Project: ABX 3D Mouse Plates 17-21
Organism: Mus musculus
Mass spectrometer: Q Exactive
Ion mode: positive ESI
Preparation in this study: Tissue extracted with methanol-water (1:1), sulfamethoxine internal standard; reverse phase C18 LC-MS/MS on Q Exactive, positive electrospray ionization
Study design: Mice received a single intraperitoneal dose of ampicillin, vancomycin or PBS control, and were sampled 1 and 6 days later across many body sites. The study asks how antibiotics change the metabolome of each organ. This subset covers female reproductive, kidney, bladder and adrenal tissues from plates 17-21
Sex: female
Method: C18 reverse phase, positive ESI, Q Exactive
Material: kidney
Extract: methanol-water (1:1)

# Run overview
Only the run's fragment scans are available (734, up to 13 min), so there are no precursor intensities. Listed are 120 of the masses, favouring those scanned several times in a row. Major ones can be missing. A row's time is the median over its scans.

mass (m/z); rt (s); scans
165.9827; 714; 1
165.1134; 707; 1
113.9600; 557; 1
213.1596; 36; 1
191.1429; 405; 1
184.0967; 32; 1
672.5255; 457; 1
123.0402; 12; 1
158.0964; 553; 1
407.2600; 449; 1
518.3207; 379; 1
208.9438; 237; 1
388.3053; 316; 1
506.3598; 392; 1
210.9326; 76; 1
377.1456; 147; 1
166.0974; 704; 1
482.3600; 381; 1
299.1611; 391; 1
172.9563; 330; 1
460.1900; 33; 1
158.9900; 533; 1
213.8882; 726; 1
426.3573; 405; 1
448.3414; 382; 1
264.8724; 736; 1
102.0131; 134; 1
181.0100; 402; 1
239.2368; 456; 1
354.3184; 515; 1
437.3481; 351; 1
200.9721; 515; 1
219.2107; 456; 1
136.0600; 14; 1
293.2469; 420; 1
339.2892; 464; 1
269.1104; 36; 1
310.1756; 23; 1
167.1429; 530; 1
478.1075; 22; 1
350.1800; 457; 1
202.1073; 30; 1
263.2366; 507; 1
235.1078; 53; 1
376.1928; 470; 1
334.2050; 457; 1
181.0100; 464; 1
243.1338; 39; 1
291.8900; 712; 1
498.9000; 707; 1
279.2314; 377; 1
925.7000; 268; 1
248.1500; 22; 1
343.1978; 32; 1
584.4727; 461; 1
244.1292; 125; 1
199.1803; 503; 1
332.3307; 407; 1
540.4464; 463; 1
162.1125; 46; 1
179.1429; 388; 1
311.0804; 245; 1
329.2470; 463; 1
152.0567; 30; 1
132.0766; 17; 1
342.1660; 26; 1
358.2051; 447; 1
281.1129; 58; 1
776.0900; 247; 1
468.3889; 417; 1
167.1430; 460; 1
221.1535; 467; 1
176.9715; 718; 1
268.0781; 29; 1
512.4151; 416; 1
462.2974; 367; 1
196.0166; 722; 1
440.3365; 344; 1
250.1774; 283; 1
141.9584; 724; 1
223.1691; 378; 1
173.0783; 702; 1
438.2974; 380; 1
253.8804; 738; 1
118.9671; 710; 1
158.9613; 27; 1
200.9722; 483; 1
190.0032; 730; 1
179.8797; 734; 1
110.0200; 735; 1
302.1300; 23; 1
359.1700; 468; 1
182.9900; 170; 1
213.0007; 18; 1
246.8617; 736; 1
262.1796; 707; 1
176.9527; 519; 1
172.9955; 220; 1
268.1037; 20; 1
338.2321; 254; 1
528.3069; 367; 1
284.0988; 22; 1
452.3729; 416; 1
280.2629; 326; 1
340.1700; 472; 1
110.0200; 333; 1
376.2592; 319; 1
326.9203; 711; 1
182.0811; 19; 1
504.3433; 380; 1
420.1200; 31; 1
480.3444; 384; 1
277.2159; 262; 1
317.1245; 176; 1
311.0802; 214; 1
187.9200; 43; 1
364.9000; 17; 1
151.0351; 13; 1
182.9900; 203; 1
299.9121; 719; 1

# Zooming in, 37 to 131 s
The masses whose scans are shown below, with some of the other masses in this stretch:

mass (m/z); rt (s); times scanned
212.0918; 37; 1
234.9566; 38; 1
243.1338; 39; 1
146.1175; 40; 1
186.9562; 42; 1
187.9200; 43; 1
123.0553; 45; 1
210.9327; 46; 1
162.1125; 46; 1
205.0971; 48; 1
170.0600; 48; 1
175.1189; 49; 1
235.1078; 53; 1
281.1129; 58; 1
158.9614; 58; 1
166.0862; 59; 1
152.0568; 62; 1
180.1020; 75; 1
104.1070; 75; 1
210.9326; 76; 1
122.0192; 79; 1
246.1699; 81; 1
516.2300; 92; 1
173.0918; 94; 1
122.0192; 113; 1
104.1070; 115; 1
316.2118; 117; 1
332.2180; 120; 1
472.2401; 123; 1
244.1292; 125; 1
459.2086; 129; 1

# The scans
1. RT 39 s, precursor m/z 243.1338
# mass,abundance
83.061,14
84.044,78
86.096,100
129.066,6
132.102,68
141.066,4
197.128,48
The ion is C11H19N2O4+. Class: Carboxylic acids and derivatives.
Fragment ions:
  m/z 83.061 C4H7N2+
  m/z 84.044 C4H6NO+
  m/z 86.096 C5H12N+
  m/z 129.066 C5H9N2O2+
  m/z 132.102 C6H14NO2+
  m/z 141.066 C6H9N2O2+
  m/z 197.128 C10H17N2O2+

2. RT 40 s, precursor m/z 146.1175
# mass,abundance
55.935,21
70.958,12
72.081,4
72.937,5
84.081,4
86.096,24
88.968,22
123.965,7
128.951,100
The ion is C7H16NO2+. Some main peaks are unassigned, so the spectrum may be mixed.

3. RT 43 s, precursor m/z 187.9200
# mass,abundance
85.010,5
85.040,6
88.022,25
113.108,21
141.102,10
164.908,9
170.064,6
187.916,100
Unknown.

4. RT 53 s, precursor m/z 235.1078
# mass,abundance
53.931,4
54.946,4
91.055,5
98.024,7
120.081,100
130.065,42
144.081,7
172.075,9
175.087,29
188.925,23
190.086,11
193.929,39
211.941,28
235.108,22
The ion is C12H15N2O3+.
Chance of each structure for C12H14N2O3 [M+H]+:
  2-benzyl-6-oxo-1,3-diazinane-4-carboxylic acid, O=C1CC(C(=O)O)NC(Cc2ccccc2)N1, p=7%
  O=C(O)CC1NCC(c2ccccc2)NC1=O (in silico), p=5%
  other, p=88%
Fragment ions:
  m/z 91.055 C7H7+
  m/z 98.024 C4H4NO2+
  m/z 120.081 C8H10N+
  m/z 130.065 C9H8N+
  m/z 144.081 C10H10N+
  m/z 172.075 C11H10NO+
  m/z 175.087 C10H11N2O+
  m/z 190.086 C11H12NO2+
  m/z 235.108 C12H15N2O3+ (precursor)

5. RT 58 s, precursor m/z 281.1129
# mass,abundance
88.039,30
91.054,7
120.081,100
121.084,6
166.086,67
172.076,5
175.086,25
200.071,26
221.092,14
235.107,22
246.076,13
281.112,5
Putatively Asp-Phe (C13H16N2O5, [M+H]+): c1ccccc1CC(NC(=O)C(N)CC(=O)O)C(=O)O.
Fragment ions:
  m/z 88.039 C3H6NO2+
  m/z 91.054 C7H7+ benzyl/tropylium
  m/z 120.081 C8H10N+ phenylalanine immonium
  m/z 166.086 C9H12NO2+ (*NC(Cc1ccccc1)C(=O)O)
  m/z 172.076 C11H10NO+
  m/z 175.086 C10H11N2O+
  m/z 200.071 C12H10NO2+
  m/z 221.092 C11H13N2O3+ (*C(N)C(=O)NC(Cc1ccccc1)C(=O)O)
  m/z 235.107 C12H15N2O3+
  m/z 246.076 C13H12NO4+
  m/z 281.112 C13H17N2O5+ (precursor)

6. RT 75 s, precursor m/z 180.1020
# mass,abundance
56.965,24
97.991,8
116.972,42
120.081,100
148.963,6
C10H14NO2+; most likely C10H13NO2 as [M+H]+. No structure assigned.
Chance of each structure for C10H13NO2 [M+H]+:
  Methyl l-phenylalaninate, COC(=O)C(N)Cc1ccccc1, p=12%
  other, p=88%
Fragment ions:
  m/z 120.081 C8H10N+

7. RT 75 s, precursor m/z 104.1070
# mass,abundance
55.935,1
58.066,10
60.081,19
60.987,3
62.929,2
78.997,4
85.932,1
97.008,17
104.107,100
[M]+ of C5H14NO: Choline, C[N+](C)(C)CCO.
Chance of each structure for C5H14NO [M]+:
  Choline, C[N+](C)(C)CCO, p=95%
  other, p=5%
Fragment ions:
  m/z 58.066 C3H8N+ dimethyliminium
  m/z 60.081 C3H10N+ protonated trimethylamine
  m/z 104.107 C5H14NO+ (precursor)

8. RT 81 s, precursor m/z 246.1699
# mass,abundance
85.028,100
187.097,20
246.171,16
The ion is C12H24NO4+.
Fragment ions:
  m/z 85.028 C4H5O2+
  m/z 187.097 C9H15O4+
  m/z 246.171 C12H24NO4+ (precursor)

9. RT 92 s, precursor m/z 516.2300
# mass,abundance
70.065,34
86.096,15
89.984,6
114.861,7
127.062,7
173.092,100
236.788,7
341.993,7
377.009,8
C21H34N5O10+; most likely C21H33N5O10 as [M+H]+. No structure assigned.
Fragment ions:
  m/z 70.065 C4H8N+
  m/z 86.096 C5H12N+
  m/z 127.062 C4H7N4O+
  m/z 173.092 C7H13N2O3+

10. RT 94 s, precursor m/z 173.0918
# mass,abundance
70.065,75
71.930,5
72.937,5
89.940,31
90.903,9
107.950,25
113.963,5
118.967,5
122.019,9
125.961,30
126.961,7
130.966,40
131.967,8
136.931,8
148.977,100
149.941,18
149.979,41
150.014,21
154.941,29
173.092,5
C7H13N2O3+; most likely C7H12N2O3 as [M+H]+. No structure assigned. Some main peaks are unassigned, so the spectrum may be mixed.

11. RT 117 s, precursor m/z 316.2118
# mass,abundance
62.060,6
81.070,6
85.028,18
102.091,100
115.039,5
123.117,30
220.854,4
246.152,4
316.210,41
C16H30NO5+; most likely C16H29NO5 as [M+H]+. No structure assigned.
Chance of each structure for C16H29NO5 [M+H]+:
  COC(=O)CCC(=O)OCCN1C(C)(C)CC(O)CC1(C)C, p=11%
  CC1(C)CC(OC(=O)CCCC(=O)O)CC(C)(C)N1CCO (in silico), p=3%
  COC(=O)CCC(=O)OC1CC(C)(C)N(CCO)C(C)(C)C1 (in silico), p=3%
  other, p=83%
Fragment ions:
  m/z 62.060 C2H8NO+
  m/z 81.070 C6H9+
  m/z 85.028 C4H5O2+
  m/z 102.091 C5H12NO+
  m/z 115.039 C5H7O3+
  m/z 123.117 C9H15+
  m/z 316.210 C16H30NO5+ (precursor)

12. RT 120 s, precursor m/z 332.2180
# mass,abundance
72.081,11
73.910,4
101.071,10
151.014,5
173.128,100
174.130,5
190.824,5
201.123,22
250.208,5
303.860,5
C15H30N3O5+; most likely C15H29N3O5 as [M+H]+. No structure assigned.
Chance of each structure for C15H29N3O5 [M+H]+:
  Thr-Val-Leu, CC(C)CC(NC(=O)C(NC(=O)C(N)C(C)O)C(C)C)C(=O)O, p=21%
  Thr-Val-Ile, CCC(C)C(NC(=O)C(NC(=O)C(N)C(C)O)C(C)C)C(=O)O, p=9%
  other, p=70%
Fragment ions:
  m/z 72.081 C4H10N+
  m/z 101.071 C4H9N2O+
  m/z 173.128 C8H17N2O2+
  m/z 201.123 C9H17N2O3+

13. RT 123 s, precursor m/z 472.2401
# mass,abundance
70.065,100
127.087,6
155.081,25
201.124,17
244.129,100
The ion is C20H34N5O8+. Class: Polypeptides.
Fragment ions:
  m/z 70.065 C4H8N+
  m/z 127.087 C6H11N2O+
  m/z 155.081 C7H11N2O2+
  m/z 201.124 C9H17N2O3+
  m/z 244.129 C10H18N3O4+

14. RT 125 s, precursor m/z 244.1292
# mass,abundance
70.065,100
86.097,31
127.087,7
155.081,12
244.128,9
Tentatively Pro-Gly-Ala, CC(NC(=O)CNC(=O)C1CCCN1)C(=O)O or a related isomer (C10H17N3O4, [M+H]+). Class: Carboxylic acids and derivatives.
Chance of each structure for C10H17N3O4 [M+H]+:
  Pro-Gly-Ala, CC(NC(=O)CNC(=O)C1CCCN1)C(=O)O, p=43%
  other, p=57%
Fragment ions:
  m/z 70.065 C4H8N+
  m/z 86.097 C5H12N+
  m/z 127.087 C6H11N2O+
  m/z 155.081 C7H11N2O2+
  m/z 244.128 C10H18N3O4+ (precursor)

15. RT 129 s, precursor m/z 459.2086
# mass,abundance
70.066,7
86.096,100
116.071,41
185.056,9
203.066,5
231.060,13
The ion is C19H31N4O9+.
Fragment ions:
  m/z 70.066 C4H8N+
  m/z 86.096 C5H12N+
  m/z 116.071 C5H10NO2+
  m/z 185.056 C7H9N2O4+
  m/z 203.066 C7H11N2O5+
  m/z 231.060 C8H11N2O6+

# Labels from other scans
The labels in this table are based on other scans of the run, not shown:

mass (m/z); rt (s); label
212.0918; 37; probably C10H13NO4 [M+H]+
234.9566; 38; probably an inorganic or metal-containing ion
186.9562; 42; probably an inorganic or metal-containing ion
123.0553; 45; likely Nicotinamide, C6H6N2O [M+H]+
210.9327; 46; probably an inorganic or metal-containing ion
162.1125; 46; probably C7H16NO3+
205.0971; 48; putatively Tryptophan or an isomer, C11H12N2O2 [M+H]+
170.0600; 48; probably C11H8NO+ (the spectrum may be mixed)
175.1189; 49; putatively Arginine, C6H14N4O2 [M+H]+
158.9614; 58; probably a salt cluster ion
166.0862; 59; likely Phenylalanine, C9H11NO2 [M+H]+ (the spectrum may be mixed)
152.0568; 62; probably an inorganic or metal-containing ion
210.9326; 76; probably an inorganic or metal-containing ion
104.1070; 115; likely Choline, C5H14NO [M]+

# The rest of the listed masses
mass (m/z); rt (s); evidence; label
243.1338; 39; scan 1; C11H19N2O4+
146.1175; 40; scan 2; probably C7H16NO2+ (the spectrum may be mixed)
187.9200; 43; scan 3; unknown
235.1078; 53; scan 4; C12H15N2O3+
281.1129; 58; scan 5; putatively Asp-Phe, C13H16N2O5 [M+H]+
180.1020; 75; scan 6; probably C10H13NO2 [M+H]+
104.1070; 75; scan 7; Choline, C5H14NO [M]+
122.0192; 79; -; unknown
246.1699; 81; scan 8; C12H24NO4+
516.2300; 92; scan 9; probably C21H33N5O10 [M+H]+
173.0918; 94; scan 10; probably C7H12N2O3 [M+H]+ (the spectrum may be mixed)
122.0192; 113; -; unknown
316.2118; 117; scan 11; probably C16H29NO5 [M+H]+
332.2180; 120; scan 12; probably C15H29N3O5 [M+H]+
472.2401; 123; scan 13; C20H34N5O8+
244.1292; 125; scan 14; tentatively Pro-Gly-Ala or an isomer, C10H17N3O4 [M+H]+
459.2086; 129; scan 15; C19H31N4O9+